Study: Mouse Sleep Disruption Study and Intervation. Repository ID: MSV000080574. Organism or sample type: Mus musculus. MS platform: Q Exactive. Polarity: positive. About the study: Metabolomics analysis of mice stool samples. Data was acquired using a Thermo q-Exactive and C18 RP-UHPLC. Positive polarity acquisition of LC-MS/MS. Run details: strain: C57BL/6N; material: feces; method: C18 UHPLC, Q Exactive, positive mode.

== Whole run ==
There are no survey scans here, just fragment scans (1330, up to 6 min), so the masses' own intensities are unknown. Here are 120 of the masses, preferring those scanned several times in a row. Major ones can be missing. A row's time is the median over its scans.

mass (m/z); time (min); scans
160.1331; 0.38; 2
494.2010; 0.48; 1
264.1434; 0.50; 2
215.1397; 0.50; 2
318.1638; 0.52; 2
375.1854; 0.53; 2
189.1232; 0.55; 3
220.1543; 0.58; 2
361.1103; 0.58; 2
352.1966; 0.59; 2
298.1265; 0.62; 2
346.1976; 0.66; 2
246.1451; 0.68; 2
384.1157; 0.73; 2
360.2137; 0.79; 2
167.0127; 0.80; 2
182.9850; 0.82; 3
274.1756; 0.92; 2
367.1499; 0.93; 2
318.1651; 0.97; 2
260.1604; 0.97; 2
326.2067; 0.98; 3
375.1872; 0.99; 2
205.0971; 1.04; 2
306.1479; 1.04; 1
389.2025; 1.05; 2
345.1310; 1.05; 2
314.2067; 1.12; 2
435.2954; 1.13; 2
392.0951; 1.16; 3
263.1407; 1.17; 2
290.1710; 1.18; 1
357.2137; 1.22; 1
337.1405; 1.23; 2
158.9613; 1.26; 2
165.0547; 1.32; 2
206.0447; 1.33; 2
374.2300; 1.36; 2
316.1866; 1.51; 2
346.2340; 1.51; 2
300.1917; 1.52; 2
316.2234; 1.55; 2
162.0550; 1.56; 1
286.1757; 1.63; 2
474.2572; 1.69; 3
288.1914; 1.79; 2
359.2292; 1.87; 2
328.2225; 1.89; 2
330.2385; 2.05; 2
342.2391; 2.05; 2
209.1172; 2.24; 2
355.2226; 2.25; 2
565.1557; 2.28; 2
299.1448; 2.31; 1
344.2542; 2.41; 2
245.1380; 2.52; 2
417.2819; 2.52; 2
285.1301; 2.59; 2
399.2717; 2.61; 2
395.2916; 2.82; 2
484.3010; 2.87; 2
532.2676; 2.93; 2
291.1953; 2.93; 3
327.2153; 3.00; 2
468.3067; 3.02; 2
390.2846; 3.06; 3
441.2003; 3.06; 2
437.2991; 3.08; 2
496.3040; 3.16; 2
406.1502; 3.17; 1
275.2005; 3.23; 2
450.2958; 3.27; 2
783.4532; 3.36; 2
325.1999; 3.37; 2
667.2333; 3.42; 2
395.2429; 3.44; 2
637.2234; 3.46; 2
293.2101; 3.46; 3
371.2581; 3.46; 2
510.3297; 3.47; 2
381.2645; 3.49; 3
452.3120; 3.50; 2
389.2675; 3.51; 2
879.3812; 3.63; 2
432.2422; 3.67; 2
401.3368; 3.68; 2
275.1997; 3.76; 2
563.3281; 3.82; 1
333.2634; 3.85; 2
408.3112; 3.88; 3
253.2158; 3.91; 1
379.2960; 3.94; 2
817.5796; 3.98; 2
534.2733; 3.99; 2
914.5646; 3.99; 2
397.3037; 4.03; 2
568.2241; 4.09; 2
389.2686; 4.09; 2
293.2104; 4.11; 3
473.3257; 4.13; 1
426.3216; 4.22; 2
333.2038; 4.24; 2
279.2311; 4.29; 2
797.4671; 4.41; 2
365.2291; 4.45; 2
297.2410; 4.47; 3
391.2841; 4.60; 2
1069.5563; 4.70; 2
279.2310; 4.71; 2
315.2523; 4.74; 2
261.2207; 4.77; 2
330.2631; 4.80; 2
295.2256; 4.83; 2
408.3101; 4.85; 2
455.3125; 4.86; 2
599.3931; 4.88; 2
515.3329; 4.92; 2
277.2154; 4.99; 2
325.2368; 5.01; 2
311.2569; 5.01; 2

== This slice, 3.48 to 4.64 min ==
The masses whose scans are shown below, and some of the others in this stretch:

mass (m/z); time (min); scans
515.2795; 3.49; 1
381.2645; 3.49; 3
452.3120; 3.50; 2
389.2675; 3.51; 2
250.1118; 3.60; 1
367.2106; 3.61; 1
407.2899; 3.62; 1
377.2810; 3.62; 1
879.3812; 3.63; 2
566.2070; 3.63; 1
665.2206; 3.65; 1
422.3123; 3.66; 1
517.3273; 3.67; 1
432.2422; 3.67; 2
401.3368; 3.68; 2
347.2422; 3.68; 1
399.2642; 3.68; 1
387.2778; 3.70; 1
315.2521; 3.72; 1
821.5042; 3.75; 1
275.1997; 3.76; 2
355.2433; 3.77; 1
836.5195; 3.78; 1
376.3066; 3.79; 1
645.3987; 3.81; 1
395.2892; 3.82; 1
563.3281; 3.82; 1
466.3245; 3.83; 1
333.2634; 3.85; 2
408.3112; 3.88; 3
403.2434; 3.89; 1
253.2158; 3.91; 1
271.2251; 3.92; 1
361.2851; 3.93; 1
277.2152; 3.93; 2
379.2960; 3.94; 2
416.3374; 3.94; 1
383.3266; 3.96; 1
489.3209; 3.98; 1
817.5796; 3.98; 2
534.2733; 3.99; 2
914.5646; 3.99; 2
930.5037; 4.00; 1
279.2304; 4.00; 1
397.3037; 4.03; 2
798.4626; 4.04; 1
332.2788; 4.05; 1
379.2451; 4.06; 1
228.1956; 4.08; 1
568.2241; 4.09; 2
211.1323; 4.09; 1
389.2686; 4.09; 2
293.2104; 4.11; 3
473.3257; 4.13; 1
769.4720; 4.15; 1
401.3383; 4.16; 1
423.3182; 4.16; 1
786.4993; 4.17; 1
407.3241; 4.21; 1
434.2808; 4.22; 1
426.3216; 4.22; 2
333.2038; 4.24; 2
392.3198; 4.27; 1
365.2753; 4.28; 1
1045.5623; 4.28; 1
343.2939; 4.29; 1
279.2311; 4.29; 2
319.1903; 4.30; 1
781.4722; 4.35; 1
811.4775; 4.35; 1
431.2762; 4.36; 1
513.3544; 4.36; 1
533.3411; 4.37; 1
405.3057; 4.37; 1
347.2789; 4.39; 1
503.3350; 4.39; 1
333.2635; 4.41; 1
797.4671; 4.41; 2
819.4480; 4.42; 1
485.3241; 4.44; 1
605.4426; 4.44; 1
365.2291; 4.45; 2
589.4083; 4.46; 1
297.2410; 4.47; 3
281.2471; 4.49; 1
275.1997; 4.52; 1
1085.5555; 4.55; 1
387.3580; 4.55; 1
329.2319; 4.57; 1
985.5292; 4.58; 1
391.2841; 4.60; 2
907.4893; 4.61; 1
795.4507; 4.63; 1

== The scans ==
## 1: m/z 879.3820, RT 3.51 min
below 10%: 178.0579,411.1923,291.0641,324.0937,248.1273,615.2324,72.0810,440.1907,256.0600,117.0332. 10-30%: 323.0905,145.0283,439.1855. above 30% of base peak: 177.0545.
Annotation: Tentative composition C48H55N4O12+. A better scan would help confirm this.

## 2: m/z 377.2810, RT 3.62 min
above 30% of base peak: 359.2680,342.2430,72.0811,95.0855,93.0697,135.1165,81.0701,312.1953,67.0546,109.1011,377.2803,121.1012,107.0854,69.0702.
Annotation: Losses from the precursor: H2O + NH3 to 342.2430. Tentative composition C22H37N2O3+. A better scan would help confirm this.
Candidates for C22H36N2O3 [M+H]+, with the chance of each:
CC(=NO)C1CCC2C3CCC4CC(=NO)CCC4(C)C3C(C)(O)CC12C 10%
not listed 90%

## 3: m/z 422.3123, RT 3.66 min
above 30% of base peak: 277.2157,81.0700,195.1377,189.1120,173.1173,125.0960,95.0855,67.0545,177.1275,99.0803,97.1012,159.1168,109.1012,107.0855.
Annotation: Fragment formulas: 277.2157 C18H29O2+, 195.1377 C12H19O2+, 189.1120 C9H17O4+, 173.1173 C9H17O3+, 125.0960 C8H13O+, 81.0700 C6H9+. Probably MG 18:1;O3, C21H40O7, as [M+NH4]+.

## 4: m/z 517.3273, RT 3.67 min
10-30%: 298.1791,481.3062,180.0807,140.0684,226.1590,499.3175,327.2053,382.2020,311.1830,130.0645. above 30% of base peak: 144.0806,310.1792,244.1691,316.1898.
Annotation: Losses from the precursor: H2O to 499.3175, 2 H2O to 481.3062. Low-mass fragments fit 144.0806 C10H10N+, 130.0645 C9H8N+.

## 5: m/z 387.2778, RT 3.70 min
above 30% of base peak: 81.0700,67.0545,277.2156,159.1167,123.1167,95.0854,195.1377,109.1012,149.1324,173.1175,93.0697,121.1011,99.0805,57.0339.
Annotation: Elutes with scan 3, and the two masses fit one molecule, C21H40O7, as [M+NH4]+ there and [M+H-H2O]+ here. From this scan alone: Low-mass fragments fit 159.1167 C12H15+, 123.1167 C9H15+, 95.0854 C7H11+, 81.0700 C6H9+, 67.0545 C5H7+.

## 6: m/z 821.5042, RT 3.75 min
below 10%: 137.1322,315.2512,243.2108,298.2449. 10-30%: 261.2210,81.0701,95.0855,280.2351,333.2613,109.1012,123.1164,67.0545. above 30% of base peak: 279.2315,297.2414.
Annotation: Low-mass fragments fit 123.1164 C9H15+, 109.1012 C8H13+, 95.0855 C7H11+, 81.0701 C6H9+, 67.0545 C5H7+.

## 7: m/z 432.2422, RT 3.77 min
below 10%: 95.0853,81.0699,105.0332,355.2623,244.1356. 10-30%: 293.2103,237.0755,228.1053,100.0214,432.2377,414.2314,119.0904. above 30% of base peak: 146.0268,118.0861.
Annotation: Losses from the precursor: H2O to 414.2314. Tentative composition C21H38NO6S+. A better scan would help confirm this.

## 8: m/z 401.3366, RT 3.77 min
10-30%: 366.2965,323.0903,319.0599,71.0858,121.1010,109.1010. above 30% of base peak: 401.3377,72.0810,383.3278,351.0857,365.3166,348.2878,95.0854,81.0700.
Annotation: Losses from the precursor: H2O to 383.3278, 2 H2O to 365.3166. Peaks explained: 383.3278 C22H43N2O3+, 365.3166 C22H41N2O2+, 348.2878 C22H38NO2+, 95.0854 C7H11+, 81.0700 C6H9+, 72.0810 C4H10N+. Tentative composition C22H45N2O4+.

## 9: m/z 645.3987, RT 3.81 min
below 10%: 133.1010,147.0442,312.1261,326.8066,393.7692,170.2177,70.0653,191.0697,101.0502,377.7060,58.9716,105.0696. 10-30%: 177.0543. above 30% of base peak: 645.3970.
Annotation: Low-mass fragments fit 133.1010 C10H13+, 105.0696 C8H9+, 70.0653 C4H8N+.

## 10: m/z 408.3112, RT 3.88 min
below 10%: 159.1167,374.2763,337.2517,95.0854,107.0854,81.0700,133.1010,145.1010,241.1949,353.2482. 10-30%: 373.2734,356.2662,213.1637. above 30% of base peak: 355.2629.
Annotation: Losses from the precursor: H2O + NH3 to 373.2734. Peaks explained: 373.2734 C24H37O3+, 355.2629 C24H35O2+, 337.2517 C24H33O+, 213.1637 C16H21+, 159.1167 C12H15+, 95.0854 C7H11+. [M+NH4]+ of C24H38O4; a weak lead is 7alpha-hydroxy-3-oxo-5beta-cholan-24-oate, CC(CCC(=O)O)C1CCC2C3C(O)CC4CC(=O)CCC4(C)C3CCC12C or something close to it. Likely class: Steroids and steroid derivatives.

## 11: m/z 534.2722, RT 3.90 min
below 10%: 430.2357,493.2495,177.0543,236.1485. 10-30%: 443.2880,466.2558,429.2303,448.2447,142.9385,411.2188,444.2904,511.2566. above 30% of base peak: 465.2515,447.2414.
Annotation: Tentative formulas, best first: C25H44NO9S+ 0.34.

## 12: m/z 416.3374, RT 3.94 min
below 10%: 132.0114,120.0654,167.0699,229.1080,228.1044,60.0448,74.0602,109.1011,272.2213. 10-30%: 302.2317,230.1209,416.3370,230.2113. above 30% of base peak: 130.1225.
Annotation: Assigned ions: 302.2317 C16H32NO4+, 130.1225 C7H16NO+. Tentative composition C23H46NO5+.

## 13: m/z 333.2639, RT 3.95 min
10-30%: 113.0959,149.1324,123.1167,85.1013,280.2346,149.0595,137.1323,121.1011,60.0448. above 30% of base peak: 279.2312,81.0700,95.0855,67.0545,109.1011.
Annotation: Losses from the precursor: 3 H2O to 279.2312. [M+H]+ of C18H36O5; a weak lead is 9,10,11-trihydroxyoctadecanoic acid, CCCCCCCC(O)C(O)C(O)CCCCCCCC(=O)O or something close to it. A better scan would help confirm this.
Candidates for C18H36O5 [M+H]+, with the chance of each:
9,10,11-trihydroxyoctadecanoic acid, CCCCCCCC(O)C(O)C(O)CCCCCCCC(=O)O 10%
Isophloionolic acid, O=C(O)CCCCCCCC(O)C(O)CCCCCCCCO 4%
not listed 86%

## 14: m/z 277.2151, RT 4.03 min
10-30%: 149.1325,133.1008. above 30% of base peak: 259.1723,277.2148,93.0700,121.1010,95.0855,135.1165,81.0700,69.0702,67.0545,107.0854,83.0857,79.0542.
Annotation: Peaks explained: 121.1010 C9H13+, 93.0700 C7H9+. Composition C18H29O2+; not identified further. Likely class: Fatty Acyls.

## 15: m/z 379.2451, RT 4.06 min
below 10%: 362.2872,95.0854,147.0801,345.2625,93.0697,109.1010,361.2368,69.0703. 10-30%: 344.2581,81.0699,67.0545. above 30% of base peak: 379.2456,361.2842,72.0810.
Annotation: Tentative composition C20H36NaO5+. This spectrum alone may not be enough to confirm it.

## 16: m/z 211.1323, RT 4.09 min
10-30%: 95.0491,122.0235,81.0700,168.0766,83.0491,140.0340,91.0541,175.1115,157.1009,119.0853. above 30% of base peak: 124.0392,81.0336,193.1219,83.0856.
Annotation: Losses from the precursor: H2O to 193.1219, 2 H2O to 175.1115, 3 H2O to 157.1009. Peaks explained: 193.1219 C12H17O2+, 83.0856 C6H11+, 81.0336 C5H5O+. Likely formula C12H18O3 ([M+H]+, ion C12H19O3+).
Candidates for C12H18O3 [M+H]+, with the chance of each:
2-furan-octanoic acid, O=C(O)CCCCCCCc1ccco1 41%
7-(2-oxocyclopent-3-en-1-yl)heptanoic acid, O=C(O)CCCCCCC1CC=CC1=O 4%
not listed 55%

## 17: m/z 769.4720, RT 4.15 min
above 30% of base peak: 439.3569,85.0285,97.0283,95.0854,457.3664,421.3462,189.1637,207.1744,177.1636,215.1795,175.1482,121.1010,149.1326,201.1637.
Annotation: Fragment formulas: 439.3569 C30H47O2+, 85.0285 C4H5O2+. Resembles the [M+H]+ spectrum of Cauloside C (CC1(C)CCC2(C(=O)O)CCC3(C)C(=CCC4C5(C)CCC(OC6OCC(O)C(O)C6OC6OC(CO)C(O)C(O)C6O)C(C)(CO)C5CCC43C)C2C1, m/z 767.4576); the precursor differs by +H2. (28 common, 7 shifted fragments) Ion C41H69O13+, neutral C41H68O13. The formula is firmer than the structure.

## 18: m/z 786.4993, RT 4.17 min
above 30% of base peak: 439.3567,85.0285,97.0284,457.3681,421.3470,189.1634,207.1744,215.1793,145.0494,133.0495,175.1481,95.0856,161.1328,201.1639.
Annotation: Comes out with scan 17, and together they fit one molecule, C41H68O13, as [M+H]+ there and [M+NH4]+ here. The ion is then C41H72NO13+.

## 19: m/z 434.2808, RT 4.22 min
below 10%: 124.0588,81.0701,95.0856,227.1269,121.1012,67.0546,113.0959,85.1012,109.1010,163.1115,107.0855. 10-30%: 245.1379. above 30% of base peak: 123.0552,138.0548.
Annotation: Low-mass fragments fit 121.1012 C9H13+, 95.0856 C7H11+, 81.0701 C6H9+.

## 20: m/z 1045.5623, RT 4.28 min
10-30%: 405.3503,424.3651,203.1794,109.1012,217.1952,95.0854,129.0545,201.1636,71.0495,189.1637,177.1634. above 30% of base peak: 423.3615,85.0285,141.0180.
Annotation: Assigned product ions: 423.3615 C30H47O+, 405.3503 C30H45+, 203.1794 C15H23+, 141.0180 C6H5O4+, 109.1012 C8H13+, 85.0285 C4H5O2+. Composition C52H85O21+; not identified further.

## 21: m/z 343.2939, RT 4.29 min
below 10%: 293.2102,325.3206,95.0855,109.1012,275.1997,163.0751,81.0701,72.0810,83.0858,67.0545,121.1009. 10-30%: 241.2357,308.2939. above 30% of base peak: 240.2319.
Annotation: Assigned ions: 240.2319 C15H30NO+, 95.0855 C7H11+. Composition C19H39N2O3+; not identified further. Likely class: Carboxylic acids and derivatives.

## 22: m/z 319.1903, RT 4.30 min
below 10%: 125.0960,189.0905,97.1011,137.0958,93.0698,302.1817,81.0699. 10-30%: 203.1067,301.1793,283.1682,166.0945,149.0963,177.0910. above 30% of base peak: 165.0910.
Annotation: Assigned product ions: 301.1793 C19H25O3+, 283.1682 C19H23O2+, 203.1067 C13H15O2+, 177.0910 C11H13O2+, 165.0910 C10H13O2+, 149.0963 C10H13O+. Composition C19H27O4+; not identified further.

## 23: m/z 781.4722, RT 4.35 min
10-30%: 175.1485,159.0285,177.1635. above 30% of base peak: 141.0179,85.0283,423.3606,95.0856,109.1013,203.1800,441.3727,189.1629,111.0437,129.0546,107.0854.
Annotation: Peaks explained: 141.0179 C6H5O4+, 85.0283 C4H5O2+. Likely formula C42H68O13 ([M+H]+, ion C42H69O13+).

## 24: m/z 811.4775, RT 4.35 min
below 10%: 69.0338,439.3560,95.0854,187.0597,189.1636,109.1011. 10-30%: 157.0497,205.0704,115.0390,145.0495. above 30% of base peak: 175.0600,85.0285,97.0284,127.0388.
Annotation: Fragments: 205.0704 C8H13O6+, 175.0600 C7H11O5+, 157.0497 C7H9O4+, 127.0388 C6H7O3+, 97.0284 C5H5O2+, 85.0285 C4H5O2+. Likely formula C43H70O14 ([M+H]+, ion C43H71O14+). Likely class: Prenol lipids.

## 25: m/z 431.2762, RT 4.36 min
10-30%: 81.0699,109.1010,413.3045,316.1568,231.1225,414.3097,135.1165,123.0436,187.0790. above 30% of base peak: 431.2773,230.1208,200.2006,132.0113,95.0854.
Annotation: Composition C24H40NaO5+; not identified further. A better scan would help confirm this.

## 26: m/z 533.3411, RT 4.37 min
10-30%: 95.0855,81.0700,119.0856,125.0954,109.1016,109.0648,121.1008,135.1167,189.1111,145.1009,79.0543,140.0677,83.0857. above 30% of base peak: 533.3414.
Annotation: Low-mass fragments fit 121.1008 C9H13+, 119.0856 C9H11+, 109.1016 C8H13+, 95.0855 C7H11+, 81.0700 C6H9+. Tentative formulas, best first: C26H49N2O9+ 0.16.

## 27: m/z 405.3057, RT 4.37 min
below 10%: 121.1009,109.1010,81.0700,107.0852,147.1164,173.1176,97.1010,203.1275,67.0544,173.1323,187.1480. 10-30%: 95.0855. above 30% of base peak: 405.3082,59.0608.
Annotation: Likely formula C22H42N2O3 ([M+Na]+, ion C22H42N2NaO3+). This ion alone may not settle the call.

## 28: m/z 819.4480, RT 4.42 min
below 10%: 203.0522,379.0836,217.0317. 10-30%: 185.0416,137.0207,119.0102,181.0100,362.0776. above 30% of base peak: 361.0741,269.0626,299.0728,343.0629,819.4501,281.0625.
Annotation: Peaks explained: 343.0629 C12H16NaO10+, 299.0728 C11H16NaO8+, 281.0625 C11H14NaO7+, 269.0626 C10H14NaO7+, 185.0416 C6H10NaO5+, 137.0207 C5H6NaO3+. Likely formula C42H68O14 ([M+Na]+, ion C42H68NaO14+). Likely class: Prenol lipids.
Candidates for C42H68O14 [M+Na]+, with the chance of each:
Soyasaponin III, CC1(C)CC(O)C2(C)CCC3(C)C(=CCC4C5(C)CCC(OC6OC(C(=O)O)C(O)C(O)C6OC6OC(CO)C(O)C(O)C6O)C(C)(CO)C5CCC43C)C2C1 47%
CC1(C)CCC2(CO)C(O)CC3(C)C(=CCC4C5(C)CCC(OC6OC(C(=O)O)C(O)C(O)C6OC6OC(CO)C(O)C(O)C6O)C(C)(C)C5CCC43C)C2C1 5%
CC1(C)CCC2(C(=O)O)CCC3(C)C(CCC4C5(C)CCCC(C)(OC6OC(C(=O)O)C(O)C(O)C6OC6OC(CO)C(O)C(O)C6O)C5CCC43C)C2(C)C1 4%
not listed 44%

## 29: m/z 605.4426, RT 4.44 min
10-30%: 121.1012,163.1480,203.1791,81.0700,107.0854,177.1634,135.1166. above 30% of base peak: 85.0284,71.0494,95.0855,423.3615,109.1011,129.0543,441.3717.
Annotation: Peaks explained: 423.3615 C30H47O+, 129.0543 C6H9O3+, 109.1011 C8H13+, 95.0855 C7H11+, 85.0284 C4H5O2+, 71.0494 C4H7O+. Composition C36H61O7+; not identified further.

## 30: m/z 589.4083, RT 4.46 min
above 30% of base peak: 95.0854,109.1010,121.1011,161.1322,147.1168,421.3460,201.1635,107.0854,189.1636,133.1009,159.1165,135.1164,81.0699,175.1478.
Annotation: Fragment formulas: 121.1011 C9H13+, 109.1010 C8H13+, 95.0854 C7H11+. Composition C35H57O7+; not identified further. Likely class: Prenol lipids.

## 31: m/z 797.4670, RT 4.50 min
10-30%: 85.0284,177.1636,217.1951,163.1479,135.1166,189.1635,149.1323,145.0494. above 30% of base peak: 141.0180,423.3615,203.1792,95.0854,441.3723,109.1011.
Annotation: Elutes with scan 28, and together they fit one molecule, C42H68O14, as [M+Na]+ there and [M+H]+ here. Assigned product ions: 423.3615 C30H47O+, 141.0180 C6H5O4+. [M+H]+ of C42H68O14; a weak lead is Soyasaponin III, CC1(C)CC(O)C2(C)CCC3(C)C(=CCC4C5(C)CCC(OC6OC(C(=O)O)C(O)C(O)C6OC6OC(CO)C(O)C(O)C6O)C(C)(CO)C5CCC43C)C2C1 or something close to it.
Candidates for C42H68O14 [M+H]+, with the chance of each:
Soyasaponin III, CC1(C)CC(O)C2(C)CCC3(C)C(=CCC4C5(C)CCC(OC6OC(C(=O)O)C(O)C(O)C6OC6OC(CO)C(O)C(O)C6O)C(C)(CO)C5CCC43C)C2C1 29%
not listed 71%

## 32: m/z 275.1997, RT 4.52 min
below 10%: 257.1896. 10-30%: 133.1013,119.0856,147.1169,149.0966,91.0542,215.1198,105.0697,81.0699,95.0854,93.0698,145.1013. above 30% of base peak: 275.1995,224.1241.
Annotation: Losses from the precursor: H2O to 257.1896. Fragments: 133.1013 C10H13+, 119.0856 C9H11+. Composition C18H27O2+; not identified further. May be an in-source fragment.

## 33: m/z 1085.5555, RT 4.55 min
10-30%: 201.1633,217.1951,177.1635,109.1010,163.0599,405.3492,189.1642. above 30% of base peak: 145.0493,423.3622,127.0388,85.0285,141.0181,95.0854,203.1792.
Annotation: Assigned ions: 423.3622 C30H47O+, 145.0493 C6H9O4+, 127.0388 C6H7O3+. Composition C54H85O22+; not identified further.

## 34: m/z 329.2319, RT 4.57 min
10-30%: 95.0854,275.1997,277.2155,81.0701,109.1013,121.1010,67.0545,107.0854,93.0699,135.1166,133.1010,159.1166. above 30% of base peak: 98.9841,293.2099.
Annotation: Losses from the precursor: 2 H2O to 293.2099, 3 H2O to 275.1997. Assigned product ions: 293.2099 C18H29O3+, 95.0854 C7H11+. Composition C18H33O5+; not identified further.

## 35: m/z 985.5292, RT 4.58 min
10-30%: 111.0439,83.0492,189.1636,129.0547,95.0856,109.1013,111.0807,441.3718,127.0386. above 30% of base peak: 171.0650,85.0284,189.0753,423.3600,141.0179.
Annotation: Likely formula C50H80O19 ([M+H]+, ion C50H81O19+).

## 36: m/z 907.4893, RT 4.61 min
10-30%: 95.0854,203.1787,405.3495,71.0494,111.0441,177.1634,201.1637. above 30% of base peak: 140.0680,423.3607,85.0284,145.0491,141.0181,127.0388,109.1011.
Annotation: Low-mass fragments fit 109.1011 C8H13+, 95.0854 C7H11+, 85.0284 C4H5O2+.

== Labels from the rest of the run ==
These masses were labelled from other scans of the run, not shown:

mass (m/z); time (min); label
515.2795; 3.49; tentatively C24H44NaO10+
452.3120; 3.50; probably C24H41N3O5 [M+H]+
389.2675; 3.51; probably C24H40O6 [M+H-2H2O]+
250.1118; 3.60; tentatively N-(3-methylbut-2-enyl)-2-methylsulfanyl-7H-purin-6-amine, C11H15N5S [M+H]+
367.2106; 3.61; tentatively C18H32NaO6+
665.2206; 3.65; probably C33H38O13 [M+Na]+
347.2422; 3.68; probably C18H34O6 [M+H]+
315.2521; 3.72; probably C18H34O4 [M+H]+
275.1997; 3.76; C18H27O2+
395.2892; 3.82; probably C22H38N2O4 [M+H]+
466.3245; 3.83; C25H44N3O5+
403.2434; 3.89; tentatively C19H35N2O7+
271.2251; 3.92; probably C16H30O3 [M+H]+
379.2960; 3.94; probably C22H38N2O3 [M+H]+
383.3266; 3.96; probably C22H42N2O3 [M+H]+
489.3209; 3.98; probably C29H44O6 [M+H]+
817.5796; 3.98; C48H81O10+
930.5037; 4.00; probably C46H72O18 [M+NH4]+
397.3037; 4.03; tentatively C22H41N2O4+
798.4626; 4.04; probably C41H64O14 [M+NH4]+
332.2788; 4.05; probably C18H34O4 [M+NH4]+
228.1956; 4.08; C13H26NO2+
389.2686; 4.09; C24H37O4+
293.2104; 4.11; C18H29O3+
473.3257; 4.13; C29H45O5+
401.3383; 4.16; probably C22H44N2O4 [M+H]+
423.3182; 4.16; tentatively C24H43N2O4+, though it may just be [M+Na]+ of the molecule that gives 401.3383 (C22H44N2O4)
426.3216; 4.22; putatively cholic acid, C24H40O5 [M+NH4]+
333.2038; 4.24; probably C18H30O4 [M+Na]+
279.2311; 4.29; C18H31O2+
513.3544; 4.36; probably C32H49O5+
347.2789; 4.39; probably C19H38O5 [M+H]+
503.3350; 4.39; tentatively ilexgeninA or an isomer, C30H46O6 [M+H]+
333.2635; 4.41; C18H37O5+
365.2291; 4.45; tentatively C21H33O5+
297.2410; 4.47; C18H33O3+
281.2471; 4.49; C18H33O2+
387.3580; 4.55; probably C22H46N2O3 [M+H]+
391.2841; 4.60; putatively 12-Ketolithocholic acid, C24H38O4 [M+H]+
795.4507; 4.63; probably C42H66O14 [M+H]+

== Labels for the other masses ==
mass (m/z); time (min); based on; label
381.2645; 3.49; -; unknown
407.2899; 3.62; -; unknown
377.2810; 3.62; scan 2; tentatively C22H37N2O3+
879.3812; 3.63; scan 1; tentatively C48H55N4O12+
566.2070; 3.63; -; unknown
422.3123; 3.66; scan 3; likely MG 18:1;O3, C21H40O7 [M+NH4]+
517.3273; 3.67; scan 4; unknown
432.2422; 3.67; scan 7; tentatively C21H38NO6S+
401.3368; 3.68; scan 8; tentatively C22H45N2O4+
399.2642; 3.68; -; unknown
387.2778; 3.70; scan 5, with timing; probably [M+H-H2O]+ of the molecule that gives 422.3123 (likely MG 18:1;O3)
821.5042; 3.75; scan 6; unknown
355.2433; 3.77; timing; probably [M+Na]+ of the molecule that gives 333.2634 (tentatively 9,10,11-trihydroxyoctadecanoic acid or an isomer)
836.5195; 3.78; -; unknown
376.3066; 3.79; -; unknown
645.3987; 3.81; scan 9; unknown
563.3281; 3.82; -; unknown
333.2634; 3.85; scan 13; tentatively 9,10,11-trihydroxyoctadecanoic acid or an isomer, C18H36O5 [M+H]+
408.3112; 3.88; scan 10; tentatively 7alpha-hydroxy-3-oxo-5beta-cholan-24-oate or an isomer, C24H38O4 [M+NH4]+
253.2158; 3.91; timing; probably [M+H-H2O]+ of the molecule that gives 271.2251 (C16H30O3)
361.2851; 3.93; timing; probably [M+H-H2O]+ of the molecule that gives 379.2960 (C22H38N2O3)
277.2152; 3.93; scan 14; C18H29O2+
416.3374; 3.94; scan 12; tentatively C23H46NO5+
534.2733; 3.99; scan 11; unknown
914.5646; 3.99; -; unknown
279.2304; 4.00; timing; probably [M+H-2H2O]+ of the molecule that gives 332.2788 (C18H34O4)
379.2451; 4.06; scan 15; tentatively C20H36NaO5+
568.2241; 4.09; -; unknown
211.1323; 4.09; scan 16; probably C12H18O3 [M+H]+
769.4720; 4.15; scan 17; probably C41H68O13 [M+H]+
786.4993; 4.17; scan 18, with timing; probably [M+NH4]+ of the molecule that gives 769.4720 (C41H68O13)
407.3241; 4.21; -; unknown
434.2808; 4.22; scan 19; unknown
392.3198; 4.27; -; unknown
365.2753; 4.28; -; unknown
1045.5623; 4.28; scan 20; C52H85O21+
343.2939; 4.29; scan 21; C19H39N2O3+
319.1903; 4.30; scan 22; C19H27O4+
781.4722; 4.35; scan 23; probably C42H68O13 [M+H]+
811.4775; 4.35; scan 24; probably C43H70O14 [M+H]+
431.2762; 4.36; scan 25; probably C24H40NaO5+
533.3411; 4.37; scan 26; unknown
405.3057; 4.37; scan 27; probably C22H42N2O3 [M+Na]+
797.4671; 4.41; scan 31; tentatively Soyasaponin III or an isomer, C42H68O14 [M+H]+
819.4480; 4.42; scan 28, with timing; probably [M+Na]+ of the molecule that gives 797.4671 (tentatively Soyasaponin III or an isomer)
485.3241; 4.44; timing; probably [M+H-H2O]+ of the molecule that gives 503.3350 (tentatively ilexgeninA or an isomer)
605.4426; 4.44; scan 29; C36H61O7+
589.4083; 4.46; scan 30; C35H57O7+
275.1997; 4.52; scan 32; C18H27O2+
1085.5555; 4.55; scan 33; C54H85O22+
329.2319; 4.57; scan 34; C18H33O5+
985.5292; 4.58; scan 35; probably C50H80O19 [M+H]+
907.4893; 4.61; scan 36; unknown

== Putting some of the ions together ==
- At 3.66 min, 2 masses probably come from one molecule, likely MG 18:1;O3 (C21H40O7): 422.3123 [M+NH4]+ and 387.2778 [M+H-H2O]+.
- At 3.85 min, 2 masses probably come from one molecule, tentatively 9,10,11-trihydroxyoctadecanoic acid or an isomer (C18H36O5): 333.2634 [M+H]+ and 355.2433 [M+Na]+.
- At 3.92 min, 2 masses probably come from one molecule, C16H30O3: 271.2251 [M+H]+ and 253.2158 [M+H-H2O]+.
- At 3.94 min, 2 masses probably come from one molecule, C22H38N2O3: 379.2960 [M+H]+ and 361.2851 [M+H-H2O]+.
- At 4.05 min, 2 masses probably come from one molecule, C18H34O4: 332.2788 [M+NH4]+ and 279.2304 [M+H-2H2O]+.
- At 4.15 min, 2 masses probably come from one molecule, C41H68O13: 769.4720 [M+H]+ and 786.4993 [M+NH4]+.
- At 4.39 min, 2 masses probably come from one molecule, tentatively ilexgeninA or an isomer (C30H46O6): 503.3350 [M+H]+ and 485.3241 [M+H-H2O]+.
- At 4.41 min, 2 masses probably come from one molecule, tentatively Soyasaponin III or an isomer (C42H68O14): 797.4671 [M+H]+ and 819.4480 [M+Na]+.